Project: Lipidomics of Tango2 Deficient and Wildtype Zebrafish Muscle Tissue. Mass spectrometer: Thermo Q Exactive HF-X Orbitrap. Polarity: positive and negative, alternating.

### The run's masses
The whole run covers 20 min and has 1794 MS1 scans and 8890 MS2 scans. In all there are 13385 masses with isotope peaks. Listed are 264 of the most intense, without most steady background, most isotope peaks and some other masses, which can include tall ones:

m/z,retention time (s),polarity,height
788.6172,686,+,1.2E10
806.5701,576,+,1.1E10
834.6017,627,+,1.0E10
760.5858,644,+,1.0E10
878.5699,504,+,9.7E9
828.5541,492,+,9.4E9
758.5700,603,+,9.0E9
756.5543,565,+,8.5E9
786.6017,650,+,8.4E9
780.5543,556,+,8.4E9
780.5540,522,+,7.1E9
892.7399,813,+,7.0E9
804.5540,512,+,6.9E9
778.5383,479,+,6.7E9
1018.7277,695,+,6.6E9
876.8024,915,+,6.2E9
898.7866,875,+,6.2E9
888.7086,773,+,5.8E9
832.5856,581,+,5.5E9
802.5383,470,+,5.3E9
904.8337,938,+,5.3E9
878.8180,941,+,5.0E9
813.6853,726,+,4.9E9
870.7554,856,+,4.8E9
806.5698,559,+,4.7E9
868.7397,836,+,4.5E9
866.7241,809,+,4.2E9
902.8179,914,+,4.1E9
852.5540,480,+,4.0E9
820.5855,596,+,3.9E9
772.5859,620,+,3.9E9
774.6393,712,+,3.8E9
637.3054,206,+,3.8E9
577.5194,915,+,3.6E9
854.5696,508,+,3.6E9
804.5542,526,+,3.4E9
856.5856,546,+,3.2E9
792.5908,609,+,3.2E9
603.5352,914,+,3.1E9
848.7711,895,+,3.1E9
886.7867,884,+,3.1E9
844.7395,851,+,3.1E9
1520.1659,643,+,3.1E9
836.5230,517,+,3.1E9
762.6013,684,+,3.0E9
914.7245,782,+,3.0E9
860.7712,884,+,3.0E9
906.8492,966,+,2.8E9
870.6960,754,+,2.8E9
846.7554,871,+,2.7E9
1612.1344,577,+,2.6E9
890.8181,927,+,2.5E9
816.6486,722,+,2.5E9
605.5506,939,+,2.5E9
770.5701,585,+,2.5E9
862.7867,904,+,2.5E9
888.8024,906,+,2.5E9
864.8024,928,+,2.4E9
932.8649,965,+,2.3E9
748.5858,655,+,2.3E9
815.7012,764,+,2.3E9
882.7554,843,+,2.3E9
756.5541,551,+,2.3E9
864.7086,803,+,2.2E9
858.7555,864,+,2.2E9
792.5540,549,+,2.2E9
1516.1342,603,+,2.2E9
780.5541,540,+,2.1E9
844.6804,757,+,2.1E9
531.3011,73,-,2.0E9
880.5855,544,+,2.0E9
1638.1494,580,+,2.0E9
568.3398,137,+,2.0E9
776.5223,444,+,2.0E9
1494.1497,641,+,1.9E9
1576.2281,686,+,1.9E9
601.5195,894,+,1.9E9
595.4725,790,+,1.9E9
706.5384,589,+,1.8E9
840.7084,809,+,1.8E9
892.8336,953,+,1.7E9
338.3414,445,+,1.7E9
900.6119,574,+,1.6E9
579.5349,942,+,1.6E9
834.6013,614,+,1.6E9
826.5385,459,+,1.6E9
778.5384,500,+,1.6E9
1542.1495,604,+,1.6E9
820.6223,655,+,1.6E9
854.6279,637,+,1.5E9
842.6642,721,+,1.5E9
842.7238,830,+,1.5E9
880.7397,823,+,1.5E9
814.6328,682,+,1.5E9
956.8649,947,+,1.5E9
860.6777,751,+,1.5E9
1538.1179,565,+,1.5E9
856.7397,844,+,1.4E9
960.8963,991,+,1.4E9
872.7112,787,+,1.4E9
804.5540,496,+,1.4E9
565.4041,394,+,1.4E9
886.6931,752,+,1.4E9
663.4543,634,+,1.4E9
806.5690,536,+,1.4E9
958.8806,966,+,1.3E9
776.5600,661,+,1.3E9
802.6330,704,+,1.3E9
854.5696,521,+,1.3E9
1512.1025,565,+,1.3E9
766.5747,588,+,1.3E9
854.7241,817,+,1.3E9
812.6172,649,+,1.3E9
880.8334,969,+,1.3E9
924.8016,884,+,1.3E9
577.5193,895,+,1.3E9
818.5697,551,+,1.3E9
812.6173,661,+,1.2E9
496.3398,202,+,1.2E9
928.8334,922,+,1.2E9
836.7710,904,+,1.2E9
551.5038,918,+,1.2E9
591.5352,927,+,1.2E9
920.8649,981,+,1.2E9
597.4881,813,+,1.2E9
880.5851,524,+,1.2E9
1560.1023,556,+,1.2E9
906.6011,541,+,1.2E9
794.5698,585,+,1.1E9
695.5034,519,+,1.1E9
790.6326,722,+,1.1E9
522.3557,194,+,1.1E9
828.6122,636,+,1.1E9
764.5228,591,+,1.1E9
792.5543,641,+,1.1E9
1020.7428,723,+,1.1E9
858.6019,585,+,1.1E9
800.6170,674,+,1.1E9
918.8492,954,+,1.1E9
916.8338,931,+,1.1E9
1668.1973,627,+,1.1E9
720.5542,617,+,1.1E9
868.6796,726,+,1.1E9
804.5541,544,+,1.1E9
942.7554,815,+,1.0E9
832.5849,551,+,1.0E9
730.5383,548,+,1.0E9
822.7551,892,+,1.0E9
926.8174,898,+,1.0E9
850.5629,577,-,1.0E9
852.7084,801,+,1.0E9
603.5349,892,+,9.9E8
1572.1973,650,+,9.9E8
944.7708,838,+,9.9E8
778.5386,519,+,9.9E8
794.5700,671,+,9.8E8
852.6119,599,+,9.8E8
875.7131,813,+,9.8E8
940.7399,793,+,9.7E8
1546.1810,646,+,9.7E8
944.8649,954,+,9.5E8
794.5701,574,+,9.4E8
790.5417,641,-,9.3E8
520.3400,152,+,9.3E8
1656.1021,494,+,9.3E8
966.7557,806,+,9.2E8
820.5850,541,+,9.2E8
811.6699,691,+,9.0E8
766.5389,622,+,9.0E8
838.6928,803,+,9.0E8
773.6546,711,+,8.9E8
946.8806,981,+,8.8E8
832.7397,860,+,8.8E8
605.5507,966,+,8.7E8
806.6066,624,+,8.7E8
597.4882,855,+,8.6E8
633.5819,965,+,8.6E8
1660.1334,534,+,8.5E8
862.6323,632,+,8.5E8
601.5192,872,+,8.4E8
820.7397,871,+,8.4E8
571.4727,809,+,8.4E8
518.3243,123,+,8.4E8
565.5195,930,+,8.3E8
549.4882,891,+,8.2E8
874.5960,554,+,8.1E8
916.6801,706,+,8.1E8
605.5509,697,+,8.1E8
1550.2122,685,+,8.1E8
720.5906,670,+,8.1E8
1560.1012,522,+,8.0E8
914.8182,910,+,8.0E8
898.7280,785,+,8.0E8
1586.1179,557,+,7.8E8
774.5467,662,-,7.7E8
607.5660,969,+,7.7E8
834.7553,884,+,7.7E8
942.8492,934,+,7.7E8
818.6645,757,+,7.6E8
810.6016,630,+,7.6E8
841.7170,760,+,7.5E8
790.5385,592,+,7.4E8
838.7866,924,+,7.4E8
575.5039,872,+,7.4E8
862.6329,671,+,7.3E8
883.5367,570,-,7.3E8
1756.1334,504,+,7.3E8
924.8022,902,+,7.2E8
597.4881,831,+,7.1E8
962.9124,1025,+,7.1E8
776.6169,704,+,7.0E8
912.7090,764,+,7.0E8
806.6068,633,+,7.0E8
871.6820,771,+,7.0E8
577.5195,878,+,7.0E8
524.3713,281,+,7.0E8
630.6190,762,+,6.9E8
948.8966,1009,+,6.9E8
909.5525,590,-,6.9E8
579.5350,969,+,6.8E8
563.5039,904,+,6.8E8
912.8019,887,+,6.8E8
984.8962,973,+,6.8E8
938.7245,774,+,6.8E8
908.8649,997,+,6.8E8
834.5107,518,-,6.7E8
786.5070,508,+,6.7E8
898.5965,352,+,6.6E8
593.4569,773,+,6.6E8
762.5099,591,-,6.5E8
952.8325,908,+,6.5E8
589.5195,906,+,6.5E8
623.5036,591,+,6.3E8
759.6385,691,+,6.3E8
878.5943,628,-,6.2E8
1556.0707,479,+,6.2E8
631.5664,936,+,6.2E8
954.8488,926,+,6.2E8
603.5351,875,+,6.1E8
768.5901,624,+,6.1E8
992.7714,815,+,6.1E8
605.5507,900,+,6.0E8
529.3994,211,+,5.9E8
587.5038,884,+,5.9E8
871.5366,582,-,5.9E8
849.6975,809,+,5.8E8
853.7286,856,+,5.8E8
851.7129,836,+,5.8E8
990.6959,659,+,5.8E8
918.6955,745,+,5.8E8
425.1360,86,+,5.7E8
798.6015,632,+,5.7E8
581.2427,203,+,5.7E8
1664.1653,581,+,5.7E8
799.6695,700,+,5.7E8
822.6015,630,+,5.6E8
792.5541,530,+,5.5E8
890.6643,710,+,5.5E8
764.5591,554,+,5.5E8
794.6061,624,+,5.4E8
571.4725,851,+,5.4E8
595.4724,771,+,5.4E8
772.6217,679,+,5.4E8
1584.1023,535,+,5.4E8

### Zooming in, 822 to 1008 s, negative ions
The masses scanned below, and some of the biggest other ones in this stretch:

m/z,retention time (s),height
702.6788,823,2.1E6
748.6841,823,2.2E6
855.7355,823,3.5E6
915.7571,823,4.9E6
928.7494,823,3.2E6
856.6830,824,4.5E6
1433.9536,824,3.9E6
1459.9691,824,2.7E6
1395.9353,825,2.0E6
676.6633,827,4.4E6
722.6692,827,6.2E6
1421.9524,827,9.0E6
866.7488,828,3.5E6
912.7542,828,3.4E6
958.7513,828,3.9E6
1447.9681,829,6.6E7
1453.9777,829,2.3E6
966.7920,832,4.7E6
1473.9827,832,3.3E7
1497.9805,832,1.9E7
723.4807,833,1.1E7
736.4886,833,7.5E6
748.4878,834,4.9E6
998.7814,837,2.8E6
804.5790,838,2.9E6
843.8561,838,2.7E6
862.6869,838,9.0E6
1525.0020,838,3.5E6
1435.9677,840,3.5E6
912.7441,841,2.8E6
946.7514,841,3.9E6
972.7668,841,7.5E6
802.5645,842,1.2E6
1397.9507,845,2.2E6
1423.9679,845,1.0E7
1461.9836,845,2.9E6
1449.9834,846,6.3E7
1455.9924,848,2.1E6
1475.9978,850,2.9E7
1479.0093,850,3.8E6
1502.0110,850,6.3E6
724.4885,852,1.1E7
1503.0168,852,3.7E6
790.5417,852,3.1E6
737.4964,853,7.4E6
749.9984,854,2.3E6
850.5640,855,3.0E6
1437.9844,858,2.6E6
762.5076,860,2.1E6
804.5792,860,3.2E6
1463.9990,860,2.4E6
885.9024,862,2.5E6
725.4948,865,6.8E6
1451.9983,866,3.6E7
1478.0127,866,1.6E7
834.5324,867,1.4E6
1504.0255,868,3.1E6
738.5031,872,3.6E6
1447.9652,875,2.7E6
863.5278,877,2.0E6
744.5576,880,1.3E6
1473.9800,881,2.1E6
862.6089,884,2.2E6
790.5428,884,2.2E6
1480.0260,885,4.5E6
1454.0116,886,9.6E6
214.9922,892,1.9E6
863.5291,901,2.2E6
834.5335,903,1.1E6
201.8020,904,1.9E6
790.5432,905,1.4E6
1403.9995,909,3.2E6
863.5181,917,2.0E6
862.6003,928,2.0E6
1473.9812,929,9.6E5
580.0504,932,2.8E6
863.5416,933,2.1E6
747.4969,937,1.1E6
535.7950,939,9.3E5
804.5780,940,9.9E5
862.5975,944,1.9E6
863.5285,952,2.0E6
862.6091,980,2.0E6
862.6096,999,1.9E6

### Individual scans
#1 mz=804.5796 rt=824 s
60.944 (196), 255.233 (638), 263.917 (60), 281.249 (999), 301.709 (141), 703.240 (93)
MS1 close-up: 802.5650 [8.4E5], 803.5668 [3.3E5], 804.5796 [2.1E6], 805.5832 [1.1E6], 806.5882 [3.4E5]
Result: Likely the lipid PC 34:1 (C42H82NO8P, [M+HCOO]-). A better scan would help confirm this. Confidence 0.89.
Peak assignments: 281.249 = C18H33O2-

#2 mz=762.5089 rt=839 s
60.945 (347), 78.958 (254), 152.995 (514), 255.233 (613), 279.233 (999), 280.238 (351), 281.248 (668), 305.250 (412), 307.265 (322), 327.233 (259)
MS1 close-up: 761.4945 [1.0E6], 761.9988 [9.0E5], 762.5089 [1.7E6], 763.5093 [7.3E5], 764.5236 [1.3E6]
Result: The ion is C43H73NO8P-.

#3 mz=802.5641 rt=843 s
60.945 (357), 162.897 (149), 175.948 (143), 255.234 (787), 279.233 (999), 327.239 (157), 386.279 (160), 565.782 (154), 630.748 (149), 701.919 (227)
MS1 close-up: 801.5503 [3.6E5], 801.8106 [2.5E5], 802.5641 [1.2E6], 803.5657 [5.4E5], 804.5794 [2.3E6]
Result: Tentative composition C43H81NO10P-.

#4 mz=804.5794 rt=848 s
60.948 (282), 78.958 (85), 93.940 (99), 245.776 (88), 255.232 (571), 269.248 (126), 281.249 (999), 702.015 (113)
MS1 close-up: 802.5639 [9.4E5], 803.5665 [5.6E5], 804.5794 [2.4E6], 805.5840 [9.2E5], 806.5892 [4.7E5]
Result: The ion is C43H83NO10P-. A better scan would help confirm this.

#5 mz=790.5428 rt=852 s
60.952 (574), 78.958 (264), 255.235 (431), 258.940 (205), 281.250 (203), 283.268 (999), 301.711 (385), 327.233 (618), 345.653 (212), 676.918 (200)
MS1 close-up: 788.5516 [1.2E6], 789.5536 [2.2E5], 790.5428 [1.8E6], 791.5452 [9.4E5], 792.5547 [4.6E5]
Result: Tentative composition C45H77NO8P-. A better scan would help confirm this. Much of the strong signal is not assigned to this ion.

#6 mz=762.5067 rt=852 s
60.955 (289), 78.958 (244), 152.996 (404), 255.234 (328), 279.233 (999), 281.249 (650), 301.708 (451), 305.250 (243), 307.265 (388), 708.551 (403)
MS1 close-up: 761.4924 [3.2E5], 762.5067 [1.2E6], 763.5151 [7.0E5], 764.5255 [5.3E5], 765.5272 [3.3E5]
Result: Ion C43H73NO8P-, likely [M-H]- of C43H74NO8P; structure open. Confidence 0.79. Class: Glycerophospholipids. A better scan would help confirm this.
Peak assignments: 152.996 = C3H6O5P-; 255.234 = C16H31O2-; 279.233 = C18H31O2-; 281.249 = C18H33O2-; 305.250 = C20H33O2-; 307.265 = C20H35O2-

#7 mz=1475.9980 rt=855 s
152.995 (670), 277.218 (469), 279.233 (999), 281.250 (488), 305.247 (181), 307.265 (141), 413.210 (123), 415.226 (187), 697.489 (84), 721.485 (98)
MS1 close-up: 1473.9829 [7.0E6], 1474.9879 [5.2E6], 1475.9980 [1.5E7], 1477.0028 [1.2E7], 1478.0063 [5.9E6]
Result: Ion C83H145O17P2-, likely [M-H]- of C83H146O17P2; structure open. Confidence 0.70. Class: Glycerophospholipids.
Peak assignments: 277.218 = C18H29O2-; 279.233 = C18H31O2-; 281.250 = C18H33O2-; 307.265 = C20H35O2-; 413.210 = C21H34O6P-; 415.226 = C21H36O6P-

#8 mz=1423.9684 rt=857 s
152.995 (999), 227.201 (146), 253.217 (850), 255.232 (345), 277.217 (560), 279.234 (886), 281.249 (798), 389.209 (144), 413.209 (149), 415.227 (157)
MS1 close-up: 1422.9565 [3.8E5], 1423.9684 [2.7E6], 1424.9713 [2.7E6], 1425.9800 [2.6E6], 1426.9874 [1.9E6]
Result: Tentative composition C79H141O17P2-. A better scan would help confirm this. Confidence 0.71.
Peak assignments: 253.217 = C16H29O2-; 279.234 = C18H31O2-; 281.249 = C18H33O2-; 415.227 = C21H36O6P-

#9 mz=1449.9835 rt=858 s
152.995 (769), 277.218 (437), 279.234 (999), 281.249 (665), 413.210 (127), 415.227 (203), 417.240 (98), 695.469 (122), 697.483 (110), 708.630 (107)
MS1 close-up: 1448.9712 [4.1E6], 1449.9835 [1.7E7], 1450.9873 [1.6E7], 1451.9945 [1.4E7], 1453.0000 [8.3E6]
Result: Ion C81H143O17P2-, likely [M-H]- of C81H144O17P2; structure open. Confidence 0.77.
Peak assignments: 277.218 = C18H29O2-; 279.234 = C18H31O2-; 281.249 = C18H33O2-; 413.210 = C21H34O6P-; 415.227 = C21H36O6P-

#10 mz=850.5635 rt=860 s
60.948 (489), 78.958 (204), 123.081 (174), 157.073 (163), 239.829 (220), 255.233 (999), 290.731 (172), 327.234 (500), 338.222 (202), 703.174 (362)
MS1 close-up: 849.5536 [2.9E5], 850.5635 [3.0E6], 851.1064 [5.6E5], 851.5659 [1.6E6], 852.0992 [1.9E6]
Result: Likely the lipid PC 38:6 (C46H80NO8P, [M+HCOO]-).

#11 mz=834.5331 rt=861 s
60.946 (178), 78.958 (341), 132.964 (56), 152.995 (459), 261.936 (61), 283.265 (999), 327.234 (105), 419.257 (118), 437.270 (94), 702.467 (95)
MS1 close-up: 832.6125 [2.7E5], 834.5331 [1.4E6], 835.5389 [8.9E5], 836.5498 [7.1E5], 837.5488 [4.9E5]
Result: Ion C46H77NO10P-, likely [M-H]- of C46H78NO10P; structure open. Confidence 0.76. Class: Glycerophospholipids. A better scan would help confirm this.
Peak assignments: 283.265 = C18H35O2-; 327.234 = C22H31O2-; 419.257 = C21H40O6P-; 437.270 = C21H42O7P-; 702.467 = C44H65NO4P-

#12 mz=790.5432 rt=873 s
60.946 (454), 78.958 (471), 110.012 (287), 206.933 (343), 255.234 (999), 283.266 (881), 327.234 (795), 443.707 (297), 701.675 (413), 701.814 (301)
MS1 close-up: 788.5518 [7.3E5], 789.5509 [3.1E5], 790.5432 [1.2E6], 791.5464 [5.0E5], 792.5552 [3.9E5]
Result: The ion is C45H77NO8P-. A better scan would help confirm this.

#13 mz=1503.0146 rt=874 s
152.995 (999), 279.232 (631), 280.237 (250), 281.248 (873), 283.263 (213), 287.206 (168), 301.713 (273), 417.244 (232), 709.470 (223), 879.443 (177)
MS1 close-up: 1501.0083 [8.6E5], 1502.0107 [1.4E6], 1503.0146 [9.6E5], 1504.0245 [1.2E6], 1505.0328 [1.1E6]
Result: Tentative composition C85H147O17P2-. What was isolated is the M+1 isotope of that ion.

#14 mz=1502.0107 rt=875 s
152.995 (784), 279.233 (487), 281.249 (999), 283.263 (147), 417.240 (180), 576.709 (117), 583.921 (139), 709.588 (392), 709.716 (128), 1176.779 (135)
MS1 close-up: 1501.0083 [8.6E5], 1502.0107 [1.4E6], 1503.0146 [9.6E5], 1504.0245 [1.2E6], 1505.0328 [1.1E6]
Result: Tentative composition C85H145O17P2-. What was isolated is the M+2 isotope of that ion.

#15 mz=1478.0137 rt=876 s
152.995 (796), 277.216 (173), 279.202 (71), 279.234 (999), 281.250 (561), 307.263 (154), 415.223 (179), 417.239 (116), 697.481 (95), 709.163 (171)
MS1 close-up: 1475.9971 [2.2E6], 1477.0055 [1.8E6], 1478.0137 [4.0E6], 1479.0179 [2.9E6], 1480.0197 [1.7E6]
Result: Tentative composition C83H147O17P2-. Confidence 0.67. Class: Glycerophospholipids.
Peak assignments: 279.234 = C18H31O2-; 281.250 = C18H33O2-

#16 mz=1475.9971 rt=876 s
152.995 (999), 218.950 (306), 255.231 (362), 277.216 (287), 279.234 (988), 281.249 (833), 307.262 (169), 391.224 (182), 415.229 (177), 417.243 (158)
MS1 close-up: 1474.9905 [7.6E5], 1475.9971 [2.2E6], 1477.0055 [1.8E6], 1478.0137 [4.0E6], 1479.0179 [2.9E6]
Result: Tentative composition C83H145O17P2-.

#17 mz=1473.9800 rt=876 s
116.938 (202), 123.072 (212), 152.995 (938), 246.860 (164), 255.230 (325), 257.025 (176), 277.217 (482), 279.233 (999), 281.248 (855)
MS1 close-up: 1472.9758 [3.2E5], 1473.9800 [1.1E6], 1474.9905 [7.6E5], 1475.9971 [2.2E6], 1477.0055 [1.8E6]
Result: Tentative composition C83H143O17P2-. A better scan would help confirm this.

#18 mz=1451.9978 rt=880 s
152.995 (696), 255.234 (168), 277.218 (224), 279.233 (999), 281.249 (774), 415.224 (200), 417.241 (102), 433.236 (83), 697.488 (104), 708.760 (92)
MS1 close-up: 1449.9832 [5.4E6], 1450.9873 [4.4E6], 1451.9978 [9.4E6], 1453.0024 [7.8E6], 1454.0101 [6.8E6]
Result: Tentative composition C81H145O17P2-. Confidence 0.66.
Peak assignments: 255.234 = C16H31O2-; 277.218 = C18H29O2-; 279.233 = C18H31O2-; 281.249 = C18H33O2-; 433.236 = C21H38O7P-

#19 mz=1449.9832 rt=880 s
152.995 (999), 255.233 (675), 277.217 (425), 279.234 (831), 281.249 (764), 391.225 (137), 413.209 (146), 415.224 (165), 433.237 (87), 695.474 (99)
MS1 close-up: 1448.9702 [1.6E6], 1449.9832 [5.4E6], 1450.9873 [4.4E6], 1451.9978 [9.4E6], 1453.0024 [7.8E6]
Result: Ion C81H143O17P2-, likely [M-H]- of C81H144O17P2; structure open. Confidence 0.76.
Peak assignments: 255.233 = C16H31O2-; 279.234 = C18H31O2-; 281.249 = C18H33O2-; 433.237 = C21H38O7P-

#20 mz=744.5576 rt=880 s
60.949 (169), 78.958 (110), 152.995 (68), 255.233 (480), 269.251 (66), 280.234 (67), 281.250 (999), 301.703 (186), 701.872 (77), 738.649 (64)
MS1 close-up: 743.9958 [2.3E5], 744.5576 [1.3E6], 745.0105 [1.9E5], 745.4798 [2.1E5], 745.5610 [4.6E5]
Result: Tentative composition C41H79NO8P-. This ion alone may not settle the call. Confidence 0.75.
Peak assignments: 255.233 = C16H31O2-; 281.250 = C18H33O2-

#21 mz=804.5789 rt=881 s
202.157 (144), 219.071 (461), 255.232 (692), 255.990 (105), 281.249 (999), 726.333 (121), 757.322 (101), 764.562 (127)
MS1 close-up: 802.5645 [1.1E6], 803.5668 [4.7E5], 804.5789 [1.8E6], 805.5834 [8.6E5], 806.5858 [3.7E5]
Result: Tentative composition C43H83NO10P-.

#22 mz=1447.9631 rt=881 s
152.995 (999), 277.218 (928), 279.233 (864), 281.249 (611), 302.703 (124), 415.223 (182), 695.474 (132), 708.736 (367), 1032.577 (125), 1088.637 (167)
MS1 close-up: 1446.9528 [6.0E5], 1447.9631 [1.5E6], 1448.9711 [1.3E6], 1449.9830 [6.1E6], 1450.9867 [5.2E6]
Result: Tentative composition C81H141O17P2-. Confidence 0.81. Class: Glycerophospholipids.
Peak assignments: 277.218 = C18H29O2-; 279.233 = C18H31O2-; 281.249 = C18H33O2-; 1032.577 = C52H90O16P2-•; 1088.637 = C56H98O16P2-•

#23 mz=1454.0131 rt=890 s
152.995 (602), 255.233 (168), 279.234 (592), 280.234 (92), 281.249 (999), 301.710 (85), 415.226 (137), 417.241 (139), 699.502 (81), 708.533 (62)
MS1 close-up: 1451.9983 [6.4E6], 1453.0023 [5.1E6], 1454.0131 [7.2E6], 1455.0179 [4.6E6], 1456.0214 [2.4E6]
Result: Tentative composition C81H147O17P2-. This spectrum alone may not be enough to confirm it. Confidence 0.67.
Peak assignments: 279.234 = C18H31O2-; 281.249 = C18H33O2-

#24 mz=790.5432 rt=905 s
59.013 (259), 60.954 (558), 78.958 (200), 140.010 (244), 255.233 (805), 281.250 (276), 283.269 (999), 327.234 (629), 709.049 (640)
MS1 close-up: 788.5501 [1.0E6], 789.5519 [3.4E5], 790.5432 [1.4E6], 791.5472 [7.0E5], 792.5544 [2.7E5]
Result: Tentative composition C45H77NO8P-. Much of the strong signal is not assigned to this ion.

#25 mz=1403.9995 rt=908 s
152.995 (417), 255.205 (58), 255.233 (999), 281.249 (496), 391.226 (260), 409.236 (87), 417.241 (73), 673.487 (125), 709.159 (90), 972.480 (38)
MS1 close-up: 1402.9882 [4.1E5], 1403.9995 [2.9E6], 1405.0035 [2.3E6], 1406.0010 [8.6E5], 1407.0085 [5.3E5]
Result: Tentative composition C77H145O17P2-. A better scan would help confirm this. Confidence 0.70.
Peak assignments: 255.233 = C16H31O2-; 281.249 = C18H33O2-; 391.226 = C19H36O6P-

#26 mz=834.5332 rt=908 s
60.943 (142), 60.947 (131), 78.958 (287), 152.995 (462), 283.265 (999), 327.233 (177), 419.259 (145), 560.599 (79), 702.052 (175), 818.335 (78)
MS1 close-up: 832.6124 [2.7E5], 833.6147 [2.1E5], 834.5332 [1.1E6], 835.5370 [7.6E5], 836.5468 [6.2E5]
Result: Ion C46H77NO10P-, likely [M-H]- of C46H78NO10P; structure open. Confidence 0.76. Class: Glycerophospholipids. A better scan would help confirm this.
Peak assignments: 283.265 = C18H35O2-; 419.259 = C21H40O6P-

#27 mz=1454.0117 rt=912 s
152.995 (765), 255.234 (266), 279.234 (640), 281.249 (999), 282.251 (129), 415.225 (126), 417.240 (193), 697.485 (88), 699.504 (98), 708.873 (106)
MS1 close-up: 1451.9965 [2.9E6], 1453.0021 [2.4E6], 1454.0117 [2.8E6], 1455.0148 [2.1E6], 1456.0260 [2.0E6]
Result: Tentative composition C81H145O17P2-. Confidence 0.72. Class: Glycerophospholipids. What was isolated is the M+2 isotope of that ion.

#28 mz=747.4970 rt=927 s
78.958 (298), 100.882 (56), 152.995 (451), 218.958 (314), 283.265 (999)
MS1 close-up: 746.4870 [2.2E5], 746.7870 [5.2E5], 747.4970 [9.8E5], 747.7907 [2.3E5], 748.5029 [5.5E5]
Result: Ion C43H72O8P-, likely [M-H]- of C43H73O8P; structure open.

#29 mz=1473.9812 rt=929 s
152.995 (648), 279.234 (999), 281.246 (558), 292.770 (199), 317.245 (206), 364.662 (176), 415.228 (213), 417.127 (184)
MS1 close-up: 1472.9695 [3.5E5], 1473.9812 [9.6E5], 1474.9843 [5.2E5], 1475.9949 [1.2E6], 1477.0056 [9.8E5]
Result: Tentative composition C81H144NaO17P2-. This ion alone may not settle the call.

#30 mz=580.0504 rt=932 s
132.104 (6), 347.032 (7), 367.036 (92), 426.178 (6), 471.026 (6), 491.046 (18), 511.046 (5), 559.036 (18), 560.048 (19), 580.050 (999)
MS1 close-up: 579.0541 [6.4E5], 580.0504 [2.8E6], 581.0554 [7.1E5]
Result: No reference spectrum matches. No confident formula. Neutral losses: HF to 560.048. Fragments with one fitting formula: 132.104 C6H14NO2-.

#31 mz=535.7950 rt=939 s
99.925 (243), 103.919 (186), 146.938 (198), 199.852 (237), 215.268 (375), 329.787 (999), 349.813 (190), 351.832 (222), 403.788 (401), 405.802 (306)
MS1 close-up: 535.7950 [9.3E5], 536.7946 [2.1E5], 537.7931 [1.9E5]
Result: Likely inorganic or metal-containing ion. Confidence 0.80.

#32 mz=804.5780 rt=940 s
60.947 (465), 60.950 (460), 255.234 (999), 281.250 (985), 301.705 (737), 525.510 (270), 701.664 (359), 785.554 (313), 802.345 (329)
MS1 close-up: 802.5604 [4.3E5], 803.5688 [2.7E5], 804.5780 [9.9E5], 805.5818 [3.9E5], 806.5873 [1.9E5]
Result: Ion C43H83NO10P-, likely [M+HCOO]- of C42H82NO8P; structure open.

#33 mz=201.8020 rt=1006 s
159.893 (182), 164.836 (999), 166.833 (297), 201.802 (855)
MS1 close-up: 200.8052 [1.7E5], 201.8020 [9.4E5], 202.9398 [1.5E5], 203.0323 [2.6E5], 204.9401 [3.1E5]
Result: Likely inorganic or metal-containing ion. Confidence 0.80.

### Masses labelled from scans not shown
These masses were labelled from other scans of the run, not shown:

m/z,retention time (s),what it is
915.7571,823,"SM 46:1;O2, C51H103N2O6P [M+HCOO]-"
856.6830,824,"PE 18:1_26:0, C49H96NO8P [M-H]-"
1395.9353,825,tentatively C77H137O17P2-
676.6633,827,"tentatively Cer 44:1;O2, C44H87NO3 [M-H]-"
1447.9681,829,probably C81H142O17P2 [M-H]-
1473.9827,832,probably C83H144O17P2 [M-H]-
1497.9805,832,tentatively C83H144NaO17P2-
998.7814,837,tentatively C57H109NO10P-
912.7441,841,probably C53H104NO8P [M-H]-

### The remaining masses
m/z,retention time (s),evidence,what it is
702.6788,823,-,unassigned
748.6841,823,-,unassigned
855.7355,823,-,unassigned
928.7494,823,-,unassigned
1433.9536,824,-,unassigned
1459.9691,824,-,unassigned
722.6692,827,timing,probably [M+HCOO]- of the molecule that gives 676.6633 (tentatively Cer 44:1;O2)
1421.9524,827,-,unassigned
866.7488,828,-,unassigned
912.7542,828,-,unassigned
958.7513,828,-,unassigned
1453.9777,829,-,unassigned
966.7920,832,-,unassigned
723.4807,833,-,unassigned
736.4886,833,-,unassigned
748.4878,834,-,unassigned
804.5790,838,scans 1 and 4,"likely PC 34:1, C42H82NO8P [M+HCOO]-"
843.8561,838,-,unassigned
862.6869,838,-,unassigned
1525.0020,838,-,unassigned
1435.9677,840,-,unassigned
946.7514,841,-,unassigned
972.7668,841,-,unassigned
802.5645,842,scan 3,tentatively C43H81NO10P-
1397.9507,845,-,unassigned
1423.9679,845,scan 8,tentatively C79H141O17P2-
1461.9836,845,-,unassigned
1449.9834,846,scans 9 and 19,probably C81H144O17P2 [M-H]-
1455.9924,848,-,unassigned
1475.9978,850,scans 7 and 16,probably C83H146O17P2 [M-H]-
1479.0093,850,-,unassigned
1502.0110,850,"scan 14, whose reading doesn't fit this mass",unassigned
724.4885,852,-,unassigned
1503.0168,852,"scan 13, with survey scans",probably an isotope peak of 1502.0110
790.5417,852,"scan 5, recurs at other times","tentatively C45H77NO8P- (the spectrum may be mixed) (perhaps background, or a peak's tail)"
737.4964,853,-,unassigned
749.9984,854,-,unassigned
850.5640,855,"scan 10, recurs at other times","likely PC 38:6, C46H80NO8P [M+HCOO]- (perhaps background, or a peak's tail)"
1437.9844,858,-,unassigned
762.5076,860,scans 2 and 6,probably C43H74NO8P [M-H]-
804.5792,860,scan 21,tentatively C43H83NO10P-
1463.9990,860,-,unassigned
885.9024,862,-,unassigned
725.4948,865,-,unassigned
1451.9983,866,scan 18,tentatively C81H145O17P2-
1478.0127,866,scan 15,tentatively C83H147O17P2-
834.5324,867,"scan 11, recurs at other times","probably C46H78NO10P [M-H]- (perhaps background, or a peak's tail)"
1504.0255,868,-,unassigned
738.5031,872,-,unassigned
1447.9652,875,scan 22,tentatively C81H141O17P2-
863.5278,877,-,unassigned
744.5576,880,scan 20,tentatively C41H79NO8P-
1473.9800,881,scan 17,tentatively C83H143O17P2-
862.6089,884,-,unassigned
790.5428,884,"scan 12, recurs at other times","probably C45H77NO8P- (perhaps background, or a peak's tail)"
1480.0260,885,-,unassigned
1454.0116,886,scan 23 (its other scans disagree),tentatively C81H147O17P2-
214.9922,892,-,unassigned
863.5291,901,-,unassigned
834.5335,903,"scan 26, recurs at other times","probably C46H78NO10P [M-H]- (perhaps background, or a peak's tail)"
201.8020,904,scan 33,probably an inorganic or metal-containing ion
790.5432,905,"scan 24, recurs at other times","tentatively C45H77NO8P- (the spectrum may be mixed) (perhaps background, or a peak's tail)"
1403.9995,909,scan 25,tentatively C77H145O17P2-
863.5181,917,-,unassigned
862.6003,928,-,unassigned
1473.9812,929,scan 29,tentatively C81H144NaO17P2-
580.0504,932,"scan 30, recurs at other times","unassigned (perhaps background, or a peak's tail)"
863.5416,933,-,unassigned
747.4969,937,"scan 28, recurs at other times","probably C43H73O8P [M-H]- (perhaps background, or a peak's tail)"
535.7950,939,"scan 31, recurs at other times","probably an inorganic or metal-containing ion (perhaps background, or a peak's tail)"
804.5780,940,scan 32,probably C42H82NO8P [M+HCOO]-
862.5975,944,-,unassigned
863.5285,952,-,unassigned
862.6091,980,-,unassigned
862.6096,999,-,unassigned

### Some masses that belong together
- At 827 s, 2 masses probably come from one molecule, tentatively Cer 44:1;O2 (C44H87NO3): 676.6633 [M-H]- and 722.6692 [M+HCOO]-.